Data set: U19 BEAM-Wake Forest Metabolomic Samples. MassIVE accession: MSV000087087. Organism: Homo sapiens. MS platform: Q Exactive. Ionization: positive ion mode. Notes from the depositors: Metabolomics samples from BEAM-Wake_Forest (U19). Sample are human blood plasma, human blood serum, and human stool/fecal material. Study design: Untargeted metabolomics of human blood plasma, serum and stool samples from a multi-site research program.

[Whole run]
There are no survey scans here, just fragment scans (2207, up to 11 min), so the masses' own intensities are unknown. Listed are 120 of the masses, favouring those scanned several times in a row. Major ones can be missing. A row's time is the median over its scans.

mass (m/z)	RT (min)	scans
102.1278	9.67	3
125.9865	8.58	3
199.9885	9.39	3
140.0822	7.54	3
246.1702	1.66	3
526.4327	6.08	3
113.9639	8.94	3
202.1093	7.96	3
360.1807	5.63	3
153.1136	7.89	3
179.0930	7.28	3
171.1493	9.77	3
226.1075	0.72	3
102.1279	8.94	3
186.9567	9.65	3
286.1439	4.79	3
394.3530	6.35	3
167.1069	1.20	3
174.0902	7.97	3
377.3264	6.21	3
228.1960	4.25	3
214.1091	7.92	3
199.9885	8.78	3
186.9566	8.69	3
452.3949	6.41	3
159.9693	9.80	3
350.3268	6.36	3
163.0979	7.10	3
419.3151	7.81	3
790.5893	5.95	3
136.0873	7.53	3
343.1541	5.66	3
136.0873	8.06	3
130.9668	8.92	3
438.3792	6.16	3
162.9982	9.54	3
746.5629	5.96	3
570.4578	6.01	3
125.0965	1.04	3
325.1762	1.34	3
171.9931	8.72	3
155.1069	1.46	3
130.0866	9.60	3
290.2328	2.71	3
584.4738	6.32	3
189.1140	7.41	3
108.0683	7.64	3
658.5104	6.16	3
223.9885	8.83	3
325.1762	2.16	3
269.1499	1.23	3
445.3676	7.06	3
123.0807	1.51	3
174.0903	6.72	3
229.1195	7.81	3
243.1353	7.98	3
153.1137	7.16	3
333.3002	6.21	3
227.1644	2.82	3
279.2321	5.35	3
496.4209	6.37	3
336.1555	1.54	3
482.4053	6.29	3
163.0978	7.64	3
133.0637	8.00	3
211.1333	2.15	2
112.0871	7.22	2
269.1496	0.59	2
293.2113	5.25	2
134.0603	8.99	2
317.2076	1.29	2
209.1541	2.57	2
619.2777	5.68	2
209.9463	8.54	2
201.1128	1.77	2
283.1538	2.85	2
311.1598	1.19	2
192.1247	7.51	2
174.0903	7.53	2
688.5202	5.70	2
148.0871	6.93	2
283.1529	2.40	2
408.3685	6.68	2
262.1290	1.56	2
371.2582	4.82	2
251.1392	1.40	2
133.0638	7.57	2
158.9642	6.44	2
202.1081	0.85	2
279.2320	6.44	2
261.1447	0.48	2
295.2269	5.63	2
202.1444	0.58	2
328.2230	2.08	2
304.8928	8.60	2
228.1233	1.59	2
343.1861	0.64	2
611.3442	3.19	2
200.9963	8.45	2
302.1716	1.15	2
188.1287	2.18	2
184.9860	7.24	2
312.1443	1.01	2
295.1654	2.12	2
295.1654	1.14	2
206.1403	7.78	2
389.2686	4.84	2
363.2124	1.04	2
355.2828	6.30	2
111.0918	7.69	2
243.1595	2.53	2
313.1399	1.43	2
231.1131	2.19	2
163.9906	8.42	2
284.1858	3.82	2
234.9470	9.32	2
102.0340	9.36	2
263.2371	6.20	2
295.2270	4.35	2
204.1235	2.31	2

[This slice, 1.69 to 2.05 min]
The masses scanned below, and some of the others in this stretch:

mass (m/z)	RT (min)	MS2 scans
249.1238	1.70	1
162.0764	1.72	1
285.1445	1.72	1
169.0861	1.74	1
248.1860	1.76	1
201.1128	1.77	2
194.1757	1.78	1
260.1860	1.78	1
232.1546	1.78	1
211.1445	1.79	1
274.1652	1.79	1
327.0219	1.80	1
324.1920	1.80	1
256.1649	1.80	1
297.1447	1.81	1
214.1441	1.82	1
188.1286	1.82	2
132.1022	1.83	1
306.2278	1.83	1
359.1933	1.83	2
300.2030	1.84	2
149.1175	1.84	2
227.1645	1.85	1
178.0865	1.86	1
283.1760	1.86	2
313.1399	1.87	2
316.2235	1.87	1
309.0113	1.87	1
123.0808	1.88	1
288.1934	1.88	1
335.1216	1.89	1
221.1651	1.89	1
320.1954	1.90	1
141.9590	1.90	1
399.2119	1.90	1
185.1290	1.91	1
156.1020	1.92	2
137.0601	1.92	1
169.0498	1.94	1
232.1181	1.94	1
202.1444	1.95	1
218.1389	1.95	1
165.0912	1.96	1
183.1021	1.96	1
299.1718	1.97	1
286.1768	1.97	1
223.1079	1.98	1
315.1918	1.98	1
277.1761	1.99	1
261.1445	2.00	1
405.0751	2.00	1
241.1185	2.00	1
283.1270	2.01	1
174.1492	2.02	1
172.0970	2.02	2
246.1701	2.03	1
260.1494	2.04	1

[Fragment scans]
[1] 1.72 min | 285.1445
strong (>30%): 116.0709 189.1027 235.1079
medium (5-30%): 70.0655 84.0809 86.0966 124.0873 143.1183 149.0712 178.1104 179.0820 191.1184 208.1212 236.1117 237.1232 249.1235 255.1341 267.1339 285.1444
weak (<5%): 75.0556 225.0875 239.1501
Likely formula C13H20N2O5 ([M+H]+, ion C13H21N2O5+). Estimated probability 0.84.
Annotated peaks:
- 285.1444 precursor
- 267.1339 C13H19N2O4+ loss of H2O
- 255.1341 C12H19N2O4+ loss of CH2O
- 249.1235 C13H17N2O3+ loss of 2 H2O
- 237.1232 C12H17N2O3+ loss of CH4O2
- 235.1079 C12H15N2O3+
- 225.0875 C10H13N2O4+ loss of C3H8O
- 191.1184 C11H15N2O+ loss of C2H6O4
- 189.1027 C11H13N2O+
- 179.0820 C9H11N2O2+
- 178.1104 C10H14N2O+•
- 149.0712 C8H9N2O+
- 143.1183 C7H15N2O+
- 116.0709 C5H10NO2+
- 86.0966 C5H12N+
- 84.0809 C5H10N+
- 75.0556 C2H7N2O+
- 70.0655 C4H8N+

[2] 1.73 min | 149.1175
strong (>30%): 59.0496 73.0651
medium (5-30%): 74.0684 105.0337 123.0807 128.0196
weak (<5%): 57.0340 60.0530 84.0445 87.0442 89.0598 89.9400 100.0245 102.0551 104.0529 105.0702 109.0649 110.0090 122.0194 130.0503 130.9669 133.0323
Likely formula C7H16O3 ([M+H]+, ion C7H17O3+). Estimated probability 0.95. Likely class: Organooxygen compounds.
Annotated peaks:
- 73.0651 C4H9O+ loss of C3H8O2
- 59.0496 C3H7O+ loss of C4H10O2

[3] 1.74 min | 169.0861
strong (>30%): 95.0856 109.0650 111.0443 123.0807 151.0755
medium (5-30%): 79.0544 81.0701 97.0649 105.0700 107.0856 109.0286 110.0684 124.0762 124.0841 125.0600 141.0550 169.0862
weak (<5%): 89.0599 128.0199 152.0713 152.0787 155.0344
Ion formula C9H13O3+; adduct and structure open. Estimated probability 1.00.
Chance of each structure for C9H12O3 [M+H]+:
- 3-methyl-2-(3-oxobutyl)-2H-furan-5-one, CC(=O)CCC1OC(=O)C=C1C (0.18)
- Epoxyoxophorone, CC1(C)CC(=O)C2OC2(C)C1=O (0.04)
- 2-(3-oxobutyl)cyclopentane-1,3-dione, CC(=O)CCC1C(=O)CCC1=O (0.03)
- CC(=O)CCC1=C(C)COC1=O (in silico) (0.03)
- something else (0.72)
Annotated peaks:
- 169.0862 precursor
- 151.0755 C9H11O2+ loss of H2O
- 141.0550 C7H9O3+ loss of C2H4
- 125.0600 C7H9O2+ loss of C2H4O
- 123.0807 C8H11O+ loss of CH2O2
- 111.0443 C6H7O2+ loss of C3H6O
- 109.0650 C7H9O+ loss of C2H4O2
- 109.0286 C6H5O2+ loss of C3H8O
- 107.0856 C8H11+ loss of CH2O3
- 105.0700 C8H9+ loss of CH2O2 + H2O
- 97.0649 C6H9O+ loss of C3H4O2
- 95.0856 C7H11+ loss of C2H2O3
- 81.0701 C6H9+ loss of C3H4O3
- 79.0544 C6H7+ loss of C3H6O3

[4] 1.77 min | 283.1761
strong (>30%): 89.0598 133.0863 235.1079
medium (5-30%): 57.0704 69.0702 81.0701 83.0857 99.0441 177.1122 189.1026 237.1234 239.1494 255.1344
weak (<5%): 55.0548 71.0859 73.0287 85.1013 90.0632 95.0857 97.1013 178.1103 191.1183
Tentatively Hexaethylene glycol, OCCOCCOCCOCCOCCOCCO (C12H26O7, [M+H]+). Estimated probability 0.58.
Chance of each structure for C12H26O7 [M+H]+:
- Hexaethylene glycol, OCCOCCOCCOCCOCCOCCO (0.58)
- something else (0.42)
Annotated peaks:
- 239.1494 C10H23O6+ loss of C2H4O
- 177.1122 C8H17O4+
- 133.0863 C6H13O3+
- 99.0441 C5H7O2+
- 95.0857 C7H11+
- 89.0598 C4H9O2+
- 83.0857 C6H11+
- 81.0701 C6H9+
- 71.0859 C5H11+
- 69.0702 C5H9+
- 57.0704 C4H9+

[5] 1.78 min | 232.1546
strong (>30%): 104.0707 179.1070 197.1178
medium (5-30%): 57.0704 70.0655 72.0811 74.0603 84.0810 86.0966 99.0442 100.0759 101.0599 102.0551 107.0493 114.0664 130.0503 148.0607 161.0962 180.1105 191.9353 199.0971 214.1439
Ion formula C11H22NO4+; adduct and structure open. Estimated probability 0.98.
Annotated peaks:
- 214.1439 C11H20NO3+ loss of H2O
- 197.1178 C11H17O3+ loss of H2O + NH3
- 179.1070 C11H15O2+ loss of 2 H2O + NH3
- 161.0962 C11H13O+
- 148.0607 C5H10NO4+ loss of C6H12
- 130.0503 C5H8NO3+
- 107.0493 C7H7O+
- 104.0707 C4H10NO2+
- 102.0551 C4H8NO2+
- 101.0599 C5H9O2+
- 100.0759 C5H10NO+
- 99.0442 C5H7O2+
- 86.0966 C5H12N+
- 84.0810 C5H10N+
- 74.0603 C3H8NO+
- 72.0811 C4H10N+
- 70.0655 C4H8N+
- 57.0704 C4H9+

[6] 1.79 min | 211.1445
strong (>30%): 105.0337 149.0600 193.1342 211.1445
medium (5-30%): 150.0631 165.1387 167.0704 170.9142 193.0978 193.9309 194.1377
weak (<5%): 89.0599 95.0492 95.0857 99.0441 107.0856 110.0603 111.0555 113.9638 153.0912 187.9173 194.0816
Ion formula C11H19N2O2+; adduct and structure open. Estimated probability 0.94.
Annotated peaks:
- 211.1445 precursor
- 193.1342 C11H17N2O+ loss of H2O
- 165.1387 C10H17N2+ loss of CH2O2
- 153.0912 C9H13O2+ loss of C2H6N2
- 111.0555 C5H7N2O+
- 110.0603 C6H8NO+
- 107.0856 C8H11+
- 105.0337 C7H5O+
- 99.0441 C5H7O2+
- 95.0857 C7H11+
- 95.0492 C6H7O+

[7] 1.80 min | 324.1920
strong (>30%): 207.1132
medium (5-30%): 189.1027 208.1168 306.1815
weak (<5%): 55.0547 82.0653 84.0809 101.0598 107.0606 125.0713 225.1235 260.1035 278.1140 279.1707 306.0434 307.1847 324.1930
Ion formula probably C16H26N3O4+. Estimated probability 0.79.
Annotated peaks:
- 324.1930 precursor
- 306.1815 C16H24N3O3+ loss of H2O
- 225.1235 C11H17N2O3+ loss of C5H9NO
- 207.1132 C11H15N2O2+
- 189.1027 C11H13N2O+
- 107.0606 C6H7N2+
- 101.0598 C5H9O2+

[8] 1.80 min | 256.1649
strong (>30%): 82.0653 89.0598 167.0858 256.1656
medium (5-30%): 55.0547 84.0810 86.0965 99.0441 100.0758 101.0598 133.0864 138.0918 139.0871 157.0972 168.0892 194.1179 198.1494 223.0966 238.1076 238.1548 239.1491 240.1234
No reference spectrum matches. No formula scored well. Mass differences fit H2O to 238.1548. Fragments with one fitting formula: 157.0972 C7H13N2O2+, 139.0871 C7H11N2O+, 138.0918 C8H12NO+, 133.0864 C6H13O3+, 101.0598 C5H9O2+, 100.0758 C5H10NO+, 99.0441 C5H7O2+, 89.0598 C4H9O2+, 86.0965 C5H12N+, 84.0810 C5H10N+, 82.0653 C5H8N+, 55.0547 C4H7+. Commonly read as 133.0864 (polyethylene glycol unit), 89.0598 (polyethylene glycol unit), 86.0965 (leucine or isoleucine immonium), though other structures fit.

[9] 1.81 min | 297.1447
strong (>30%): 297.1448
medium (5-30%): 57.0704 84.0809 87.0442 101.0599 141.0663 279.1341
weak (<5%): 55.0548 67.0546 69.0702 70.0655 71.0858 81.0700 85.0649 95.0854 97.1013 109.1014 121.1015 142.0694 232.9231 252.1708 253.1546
Ion formula probably C14H21N2O5+. Estimated probability 0.81.
Annotated peaks:
- 297.1448 precursor
- 279.1341 C14H19N2O4+ loss of H2O
- 253.1546 C13H21N2O3+ loss of CO2
- 141.0663 C6H9N2O2+
- 121.1015 C9H13+
- 109.1014 C8H13+
- 101.0599 C5H9O2+
- 97.1013 C7H13+
- 95.0854 C7H11+
- 87.0442 C4H7O2+
- 85.0649 C5H9O+
- 84.0809 C5H10N+
- 81.0700 C6H9+
- 71.0858 C5H11+
- 70.0655 C4H8N+
- 69.0702 C5H9+
- 67.0546 C5H7+
- 57.0704 C4H9+
- 55.0548 C4H7+

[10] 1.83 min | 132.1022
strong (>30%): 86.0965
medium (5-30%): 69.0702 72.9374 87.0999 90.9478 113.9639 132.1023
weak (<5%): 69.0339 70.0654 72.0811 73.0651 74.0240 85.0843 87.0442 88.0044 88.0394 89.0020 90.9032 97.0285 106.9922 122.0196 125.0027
Likely formula C6H13NO2 ([M+H]+, ion C6H14NO2+). Estimated probability 0.98. Likely class: Carboxylic acids and derivatives.
Chance of each structure for C6H13NO2 [M+H]+:
- Leucine, CC(C)CC(N)C(=O)O (0.22)
- Isoleucine, CCC(C)C(N)C(=O)O (0.12)
- Norleucine, CCCCC(N)C(=O)O (0.05)
- something else (0.61)
Annotated peaks:
- 132.1023 precursor
- 86.0965 C5H12N+ loss of CH2O2
- 73.0651 C4H9O+ loss of C2H5NO
- 69.0702 C5H9+ loss of CH5NO2

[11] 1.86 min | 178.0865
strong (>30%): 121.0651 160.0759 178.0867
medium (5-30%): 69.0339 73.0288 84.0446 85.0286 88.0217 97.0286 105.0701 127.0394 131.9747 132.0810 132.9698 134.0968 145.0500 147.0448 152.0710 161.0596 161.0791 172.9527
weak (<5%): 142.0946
Ion formula probably C10H12NO2+. Estimated probability 0.81.
Annotated peaks:
- 178.0867 precursor
- 161.0596 C10H9O2+ loss of NH3
- 160.0759 C10H10NO+ loss of H2O
- 152.0710 C8H10NO2+ loss of C2H2
- 147.0448 C9H7O2+ loss of CH5N
- 134.0968 C9H12N+ loss of CO2
- 132.0810 C9H10N+ loss of CH2O2
- 121.0651 C8H9O+ loss of C2H3NO
- 105.0701 C8H9+ loss of C2H3NO2
- 97.0286 C5H5O2+ loss of C5H7N
- 85.0286 C4H5O2+ loss of C6H7N
- 84.0446 C4H6NO+ loss of C6H6O
- 73.0288 C3H5O2+
- 69.0339 C4H5O+

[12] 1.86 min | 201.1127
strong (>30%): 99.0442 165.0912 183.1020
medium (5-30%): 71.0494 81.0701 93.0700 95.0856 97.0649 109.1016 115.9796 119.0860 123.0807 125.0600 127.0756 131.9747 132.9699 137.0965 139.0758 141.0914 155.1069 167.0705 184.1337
Ion formula C10H17O4+; adduct and structure open. Estimated probability 1.00.
Annotated peaks:
- 183.1020 C10H15O3+ loss of H2O
- 167.0705 C9H11O3+
- 165.0912 C10H13O2+ loss of 2 H2O
- 155.1069 C9H15O2+ loss of CH2O2
- 141.0914 C8H13O2+ loss of C2H4O2
- 139.0758 C8H11O2+ loss of C2H6O2
- 137.0965 C9H13O+ loss of CH2O2 + H2O
- 127.0756 C7H11O2+ loss of C3H6O2
- 125.0600 C7H9O2+ loss of C3H8O2
- 123.0807 C8H11O+ loss of C2H6O3
- 119.0860 C9H11+
- 109.1016 C8H13+ loss of C2H4O4
- 99.0442 C5H7O2+
- 97.0649 C6H9O+
- 95.0856 C7H11+
- 93.0700 C7H9+
- 81.0701 C6H9+
- 71.0494 C4H7O+

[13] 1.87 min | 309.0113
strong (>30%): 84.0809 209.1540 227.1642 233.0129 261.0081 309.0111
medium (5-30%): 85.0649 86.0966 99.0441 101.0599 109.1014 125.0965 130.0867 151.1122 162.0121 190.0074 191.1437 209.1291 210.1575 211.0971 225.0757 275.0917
Ion formula probably C11H9N4O3S2+. This ion alone may not settle the call.

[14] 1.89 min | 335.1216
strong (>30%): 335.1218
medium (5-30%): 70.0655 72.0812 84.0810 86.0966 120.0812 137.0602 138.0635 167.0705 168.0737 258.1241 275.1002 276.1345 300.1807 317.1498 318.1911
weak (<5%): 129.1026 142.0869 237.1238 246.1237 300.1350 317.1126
Ion formula C14H20N2NaO6+; adduct and structure open. This ion alone may not settle the call. Estimated probability 0.92.
Annotated peaks:
- 335.1218 precursor
- 275.1002 C12H16N2NaO4+ loss of C2H4O2
- 246.1237 C13H19NaO3+•
- 237.1238 C12H17N2O3+ loss of C2H3NaO3
- 167.0705 C9H11O3+
- 142.0869 C7H12NO2+
- 137.0602 C8H9O2+
- 129.1026 C6H13N2O+
- 120.0812 C8H10N+
- 86.0966 C5H12N+
- 84.0810 C5H10N+
- 72.0812 C4H10N+
- 70.0655 C4H8N+

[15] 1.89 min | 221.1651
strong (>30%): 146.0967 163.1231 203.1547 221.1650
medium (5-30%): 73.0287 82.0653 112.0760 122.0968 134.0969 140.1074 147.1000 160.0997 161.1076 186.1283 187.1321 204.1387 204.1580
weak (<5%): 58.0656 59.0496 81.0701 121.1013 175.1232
Likely formula C13H20N2O ([M+H]+, ion C13H21N2O+). Estimated probability 0.85.
Annotated peaks:
- 221.1650 precursor
- 204.1387 C13H18NO+ loss of NH3
- 203.1547 C13H19N2+ loss of H2O
- 186.1283 C13H16N+ loss of H2O + NH3
- 175.1232 C11H15N2+ loss of C2H6O
- 163.1231 C10H15N2+ loss of C3H6O
- 161.1076 C10H13N2+ loss of C3H8O
- 160.0997 C10H12N2+•
- 146.0967 C10H12N+ loss of C3H9NO
- 140.1074 C8H14NO+ loss of C5H7N
- 134.0969 C9H12N+ loss of C4H9NO
- 122.0968 C8H12N+ loss of C5H9NO
- 112.0760 C6H10NO+
- 82.0653 C5H8N+
- 81.0701 C6H9+
- 59.0496 C3H7O+

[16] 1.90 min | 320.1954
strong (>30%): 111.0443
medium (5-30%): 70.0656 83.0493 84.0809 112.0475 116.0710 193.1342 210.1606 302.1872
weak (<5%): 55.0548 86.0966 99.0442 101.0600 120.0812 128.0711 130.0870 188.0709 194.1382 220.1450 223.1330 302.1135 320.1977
Ion formula probably C17H26N3O3+. Estimated probability 0.65.
Annotated peaks:
- 320.1977 precursor
- 302.1872 C17H24N3O2+ loss of H2O
- 210.1606 C11H20N3O+
- 193.1342 C11H17N2O+
- 128.0711 C6H10NO2+
- 116.0710 C5H10NO2+
- 111.0443 C6H7O2+
- 84.0809 C5H10N+
- 83.0493 C5H7O+
- 70.0656 C4H8N+

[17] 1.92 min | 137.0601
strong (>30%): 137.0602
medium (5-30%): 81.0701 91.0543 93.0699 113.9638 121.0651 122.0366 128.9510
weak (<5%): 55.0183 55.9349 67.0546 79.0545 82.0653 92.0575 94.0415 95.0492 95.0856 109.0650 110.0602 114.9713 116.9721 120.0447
Ion formula C8H9O2+; adduct and structure open. Estimated probability 0.99.
Annotated peaks:
- 137.0602 precursor
- 122.0366 C7H6O2+•
- 109.0650 C7H9O+ loss of CO
- 95.0492 C6H7O+ loss of C2H2O
- 94.0415 C6H6O+•
- 93.0699 C7H9+ loss of CO2
- 91.0543 C7H7+ loss of CH2O2
- 81.0701 C6H9+ loss of C2O2
- 79.0545 C6H7+ loss of C2H2O2
- 67.0546 C5H7+ loss of C3H2O2
- 55.0183 C3H3O+ loss of C5H6O

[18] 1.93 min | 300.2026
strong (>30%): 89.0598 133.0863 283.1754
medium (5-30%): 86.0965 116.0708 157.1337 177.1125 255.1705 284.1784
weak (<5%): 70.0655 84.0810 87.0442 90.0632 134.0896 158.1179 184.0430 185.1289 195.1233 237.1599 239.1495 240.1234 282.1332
Elutes with scan 4, and together they fit one molecule, C12H26O7, as [M+H]+ there and [M+NH4]+ here. So this ion is probably C12H30NO7+.
Annotated peaks:
- 283.1754 C12H27O7+ loss of NH3
- 133.0863 C6H13O3+
- 89.0598 C4H9O2+

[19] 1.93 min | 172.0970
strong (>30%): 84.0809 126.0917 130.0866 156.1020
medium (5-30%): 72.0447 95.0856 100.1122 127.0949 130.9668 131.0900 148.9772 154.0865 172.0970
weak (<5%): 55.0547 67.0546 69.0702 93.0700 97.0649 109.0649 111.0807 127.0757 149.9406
Ion formula C8H14NO3+; adduct and structure open. Estimated probability 1.00.
Annotated peaks:
- 172.0970 precursor
- 154.0865 C8H12NO2+ loss of H2O
- 130.0866 C6H12NO2+ loss of C2H2O
- 126.0917 C7H12NO+ loss of CH2O2
- 111.0807 C7H11O+ loss of CH3NO2
- 100.1122 C6H14N+ loss of C2O3
- 97.0649 C6H9O+ loss of C2H5NO2
- 95.0856 C7H11+ loss of CH3NO3
- 84.0809 C5H10N+ loss of C3H4O3
- 72.0447 C3H6NO+
- 69.0702 C5H9+
- 67.0546 C5H7+

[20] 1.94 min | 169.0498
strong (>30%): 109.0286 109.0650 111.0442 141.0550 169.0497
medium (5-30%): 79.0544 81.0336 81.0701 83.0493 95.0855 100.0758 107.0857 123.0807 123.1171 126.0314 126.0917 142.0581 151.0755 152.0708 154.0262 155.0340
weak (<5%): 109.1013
Likely formula C8H8O4 ([M+H]+, ion C8H9O4+). Estimated probability 0.95.
Chance of each structure for C8H8O4 [M+H]+:
- 2,6-Dimethoxyquinone, COC1=CC(=O)C=C(OC)C1=O (0.18)
- 2,5-Dimethoxy-1,4-benzoquinone, COC1=CC(=O)C(OC)=CC1=O (0.14)
- 4,5-dimethoxycyclohexa-3,5-diene-1,2-dione, COC1=CC(=O)C(=O)C=C1OC (0.05)
- 3,5-dimethoxycyclohexa-3,5-diene-1,2-dione, COC1=CC(=O)C(=O)C(OC)=C1 (0.04)
- something else (0.59)
Annotated peaks:
- 169.0497 precursor
- 155.0340 C7H7O4+ loss of CH2
- 141.0550 C7H9O3+ loss of CO
- 126.0314 C6H6O3+•
- 111.0442 C6H7O2+ loss of C2H2O2
- 109.0286 C6H5O2+ loss of C2H4O2
- 83.0493 C5H7O+ loss of C3H2O3
- 81.0701 C6H9+ loss of C2O4
- 81.0336 C5H5O+ loss of C3H4O3
- 79.0544 C6H7+ loss of C2H2O4

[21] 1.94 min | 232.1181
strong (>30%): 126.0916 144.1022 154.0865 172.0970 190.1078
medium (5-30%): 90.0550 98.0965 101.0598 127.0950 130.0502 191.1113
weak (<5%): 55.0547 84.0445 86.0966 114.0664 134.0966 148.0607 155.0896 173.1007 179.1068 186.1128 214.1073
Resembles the [M+H]+ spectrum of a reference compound (CC(=O)OC(C)C(NC(C)C(=O)O)C(=O)O, m/z 234.0972); the precursor differs by +CH2 -O. So [M+H]+ of C10H17NO5. The formula is firmer than the structure.
Annotated peaks:
- 214.1073 C10H16NO4+ loss of H2O
- 190.1078 C8H16NO4+ loss of C2H2O
- 186.1128 C9H16NO3+ loss of CH2O2
- 172.0970 C8H14NO3+ loss of C2H4O2
- 154.0865 C8H12NO2+ loss of C2H6O3
- 144.1022 C7H14NO2+ loss of C3H4O3
- 130.0502 C5H8NO3+
- 126.0916 C7H12NO+
- 98.0965 C6H12N+
- 84.0445 C4H6NO+

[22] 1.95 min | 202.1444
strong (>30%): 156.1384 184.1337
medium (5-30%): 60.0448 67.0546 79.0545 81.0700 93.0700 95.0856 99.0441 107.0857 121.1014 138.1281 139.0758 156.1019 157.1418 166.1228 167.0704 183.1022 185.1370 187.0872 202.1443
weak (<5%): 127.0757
Likely formula C10H19NO3 ([M+H]+, ion C10H20NO3+). Estimated probability 0.82.
Annotated peaks:
- 202.1443 precursor
- 184.1337 C10H18NO2+ loss of H2O
- 166.1228 C10H16NO+ loss of 2 H2O
- 156.1384 C9H18NO+ loss of CH2O2
- 156.1019 C8H14NO2+ loss of C2H6O
- 139.0758 C8H11O2+
- 138.1281 C9H16N+ loss of CH2O2 + H2O
- 127.0757 C7H11O2+ loss of C3H9NO
- 121.1014 C9H13+
- 107.0857 C8H11+
- 99.0441 C5H7O2+
- 95.0856 C7H11+
- 93.0700 C7H9+
- 81.0700 C6H9+
- 79.0545 C6H7+
- 67.0546 C5H7+
- 60.0448 C2H6NO+

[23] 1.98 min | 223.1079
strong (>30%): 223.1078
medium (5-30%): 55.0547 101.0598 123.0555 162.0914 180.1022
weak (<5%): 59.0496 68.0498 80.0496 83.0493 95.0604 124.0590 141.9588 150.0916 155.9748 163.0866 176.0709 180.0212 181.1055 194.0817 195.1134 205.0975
Ion formula C11H15N2O3+; adduct and structure open. Estimated probability 0.95.
Annotated peaks:
- 223.1078 precursor
- 205.0975 C11H13N2O2+ loss of H2O
- 195.1134 C10H15N2O2+ loss of CO
- 194.0817 C10H12NO3+ loss of CH3N
- 180.1022 C10H14NO2+ loss of HNCO
- 176.0709 C10H10NO2+ loss of CH5NO
- 163.0866 C9H11N2O+ loss of C2H4O2
- 162.0914 C10H12NO+ loss of CH3NO2
- 150.0916 C9H12NO+ loss of C2H3NO2
- 123.0555 C6H7N2O+
- 101.0598 C5H9O2+
- 83.0493 C5H7O+
- 80.0496 C5H6N+
- 68.0498 C4H6N+
- 59.0496 C3H7O+
- 55.0547 C4H7+

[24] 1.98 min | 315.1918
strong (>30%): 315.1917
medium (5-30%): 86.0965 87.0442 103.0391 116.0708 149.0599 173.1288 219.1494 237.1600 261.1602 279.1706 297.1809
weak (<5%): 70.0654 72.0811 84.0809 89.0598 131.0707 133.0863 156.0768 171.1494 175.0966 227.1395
Ion formula probably C15H27N2O5+. Estimated probability 0.84.
Annotated peaks:
- 315.1917 precursor
- 297.1809 C15H25N2O4+ loss of H2O
- 279.1706 C15H23N2O3+ loss of 2 H2O
- 261.1602 C15H21N2O2+ loss of 3 H2O
- 237.1600 C13H21N2O2+ loss of C2H6O3
- 227.1395 C11H19N2O3+ loss of C4H8O2
- 219.1494 C13H19N2O+
- 175.0966 C8H15O4+
- 173.1288 C8H17N2O2+
- 171.1494 C9H19N2O+
- 149.0599 C9H9O2+
- 133.0863 C6H13O3+
- 131.0707 C6H11O3+
- 116.0708 C5H10NO2+
- 103.0391 C4H7O3+
- 89.0598 C4H9O2+
- 87.0442 C4H7O2+
- 86.0965 C5H12N+
- 84.0809 C5H10N+
- 72.0811 C4H10N+
- 70.0654 C4H8N+

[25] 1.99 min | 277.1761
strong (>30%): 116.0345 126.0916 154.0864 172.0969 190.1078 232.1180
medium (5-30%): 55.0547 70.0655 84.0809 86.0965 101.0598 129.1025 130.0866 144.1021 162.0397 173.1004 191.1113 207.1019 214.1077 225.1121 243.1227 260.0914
Ion formula probably C12H25N2O5+. Estimated probability 0.69.
Chance of each structure for C12H21NO5 [M+NH4]+:
- Celgosivir, CCCC(=O)OC1CN2CCC(O)C2C(O)C1O (0.10)
- something else (0.90)
Annotated peaks:
- 232.1180 C10H18NO5+ loss of C2H7N
- 214.1077 C10H16NO4+
- 190.1078 C8H16NO4+ loss of C4H9NO
- 172.0969 C8H14NO3+
- 162.0397 C5H8NO5+
- 144.1021 C7H14NO2+
- 130.0866 C6H12NO2+
- 129.1025 C6H13N2O+
- 126.0916 C7H12NO+
- 116.0345 C4H6NO3+
- 101.0598 C5H9O2+
- 86.0965 C5H12N+
- 84.0809 C5H10N+
- 70.0655 C4H8N+
- 55.0547 C4H7+

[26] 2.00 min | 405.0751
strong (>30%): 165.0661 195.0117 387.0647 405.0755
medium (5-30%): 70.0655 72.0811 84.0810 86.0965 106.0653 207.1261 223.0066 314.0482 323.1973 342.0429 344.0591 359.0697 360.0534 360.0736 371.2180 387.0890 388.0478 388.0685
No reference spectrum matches. Ranked ion formulas (unconfirmed): C18H17N2O7S+ 0.72; C12H18N2NaO12+ 0.27. If right, neutral C18H16N2O7S, [M+H]+. Under C18H17N2O7S+: assigned ions: 387.0647 C18H15N2O6S+, 360.0534 C17H14NO6S+, 359.0697 C17H15N2O5S+, 344.0591 C17H14NO5S+, 342.0429 C17H12NO5S+, 314.0482 C16H12NO4S+, 223.0066 C10H7O4S+, 195.0117 C9H7O3S+, 165.0661 C8H9N2O2+, 106.0653 C7H8N+, 84.0810 C5H10N+, 72.0811 C4H10N+, 70.0655 C4H8N+. Mass differences fit NH3 to 388.0478, H2O to 387.0647, CH2O2 to 359.0697.

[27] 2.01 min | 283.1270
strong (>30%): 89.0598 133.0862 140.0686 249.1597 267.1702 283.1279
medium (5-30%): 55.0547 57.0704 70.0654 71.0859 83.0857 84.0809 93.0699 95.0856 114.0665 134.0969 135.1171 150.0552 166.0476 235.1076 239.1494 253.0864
Likely formula C11H20N2O5 ([M+Na]+, ion C11H20N2NaO5+). Estimated probability 0.91. Likely class: Carboxylic acids and derivatives. This ion alone may not settle the call.
Annotated peaks:
- 283.1279 precursor
- 166.0476 C6H9NNaO3+
- 150.0552 C8H8NO2+
- 140.0686 C5H11NNaO2+
- 135.1171 C10H15+
- 134.0969 C9H12N+
- 133.0862 C6H13O3+
- 95.0856 C7H11+
- 93.0699 C7H9+
- 89.0598 C4H9O2+
- 84.0809 C5H10N+
- 83.0857 C6H11+
- 71.0859 C5H11+
- 70.0654 C4H8N+
- 57.0704 C4H9+
- 55.0547 C4H7+

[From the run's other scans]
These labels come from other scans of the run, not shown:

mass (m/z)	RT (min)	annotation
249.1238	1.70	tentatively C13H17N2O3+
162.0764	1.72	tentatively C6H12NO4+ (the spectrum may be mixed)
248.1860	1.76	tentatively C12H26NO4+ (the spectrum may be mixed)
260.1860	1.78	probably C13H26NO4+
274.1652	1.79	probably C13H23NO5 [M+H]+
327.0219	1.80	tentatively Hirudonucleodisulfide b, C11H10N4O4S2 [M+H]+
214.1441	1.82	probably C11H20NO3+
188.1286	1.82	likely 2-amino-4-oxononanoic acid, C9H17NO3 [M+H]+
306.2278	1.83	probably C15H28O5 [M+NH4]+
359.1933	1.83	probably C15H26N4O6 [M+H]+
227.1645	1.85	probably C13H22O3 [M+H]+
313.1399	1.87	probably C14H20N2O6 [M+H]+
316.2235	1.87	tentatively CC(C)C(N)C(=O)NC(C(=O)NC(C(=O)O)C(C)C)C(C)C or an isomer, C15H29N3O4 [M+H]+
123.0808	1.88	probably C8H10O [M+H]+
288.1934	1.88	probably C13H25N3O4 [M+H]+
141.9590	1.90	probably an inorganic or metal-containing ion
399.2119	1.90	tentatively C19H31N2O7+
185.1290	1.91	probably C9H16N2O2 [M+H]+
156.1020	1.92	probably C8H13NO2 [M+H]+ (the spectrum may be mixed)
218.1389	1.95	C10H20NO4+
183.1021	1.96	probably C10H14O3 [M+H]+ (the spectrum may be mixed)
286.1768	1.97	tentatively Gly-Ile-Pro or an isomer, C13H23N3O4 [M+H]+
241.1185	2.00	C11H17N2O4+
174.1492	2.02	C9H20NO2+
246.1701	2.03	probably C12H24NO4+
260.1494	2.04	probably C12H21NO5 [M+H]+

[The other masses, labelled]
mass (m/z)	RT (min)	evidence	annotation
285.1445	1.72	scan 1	probably C13H20N2O5 [M+H]+
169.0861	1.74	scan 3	C9H13O3+
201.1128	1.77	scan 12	C10H17O4+
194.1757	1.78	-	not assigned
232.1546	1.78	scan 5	C11H22NO4+
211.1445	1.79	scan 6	C11H19N2O2+
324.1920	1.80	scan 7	tentatively C16H26N3O4+
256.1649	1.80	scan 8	not assigned
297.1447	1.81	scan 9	tentatively C14H21N2O5+
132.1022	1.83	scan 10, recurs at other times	probably C6H13NO2 [M+H]+ (perhaps background, or a peak's tail)
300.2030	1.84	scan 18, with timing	probably [M+NH4]+ of the molecule that gives 283.1760 (tentatively Hexaethylene glycol), usually a lab contaminant
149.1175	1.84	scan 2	probably C7H16O3 [M+H]+
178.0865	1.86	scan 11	tentatively C10H12NO2+
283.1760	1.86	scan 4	tentatively Hexaethylene glycol, C12H26O7 [M+H]+, usually a lab contaminant
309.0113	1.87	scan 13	tentatively C11H9N4O3S2+
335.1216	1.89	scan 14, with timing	probably [M+Na]+ of the molecule that gives 313.1399 (C14H20N2O6)
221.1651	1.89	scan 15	probably C13H20N2O [M+H]+
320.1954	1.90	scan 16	tentatively C17H26N3O3+
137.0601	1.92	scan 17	C8H9O2+
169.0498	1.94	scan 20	probably C8H8O4 [M+H]+
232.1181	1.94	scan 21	probably C10H17NO5 [M+H]+
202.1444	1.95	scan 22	probably C10H19NO3 [M+H]+
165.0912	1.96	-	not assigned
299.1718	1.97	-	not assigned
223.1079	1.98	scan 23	C11H15N2O3+
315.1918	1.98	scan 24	tentatively C15H27N2O5+
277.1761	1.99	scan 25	tentatively C12H25N2O5+
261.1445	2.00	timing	probably [M+H]+ of the molecule that gives 283.1270 (C11H20N2O5)
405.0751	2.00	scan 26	not assigned
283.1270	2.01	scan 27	probably C11H20N2O5 [M+Na]+
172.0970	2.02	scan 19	C8H14NO3+

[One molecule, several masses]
- At 1.86 min, 2 masses probably come from one molecule, tentatively Hexaethylene glycol (C12H26O7), usually a lab contaminant: 283.1760 [M+H]+ and 300.2030 [M+NH4]+.
- At 1.87 min, 2 masses probably come from one molecule, C14H20N2O6: 313.1399 [M+H]+ and 335.1216 [M+Na]+.
- At 2.01 min, 2 masses probably come from one molecule, C11H20N2O5: 283.1270 [M+Na]+ and 261.1445 [M+H]+.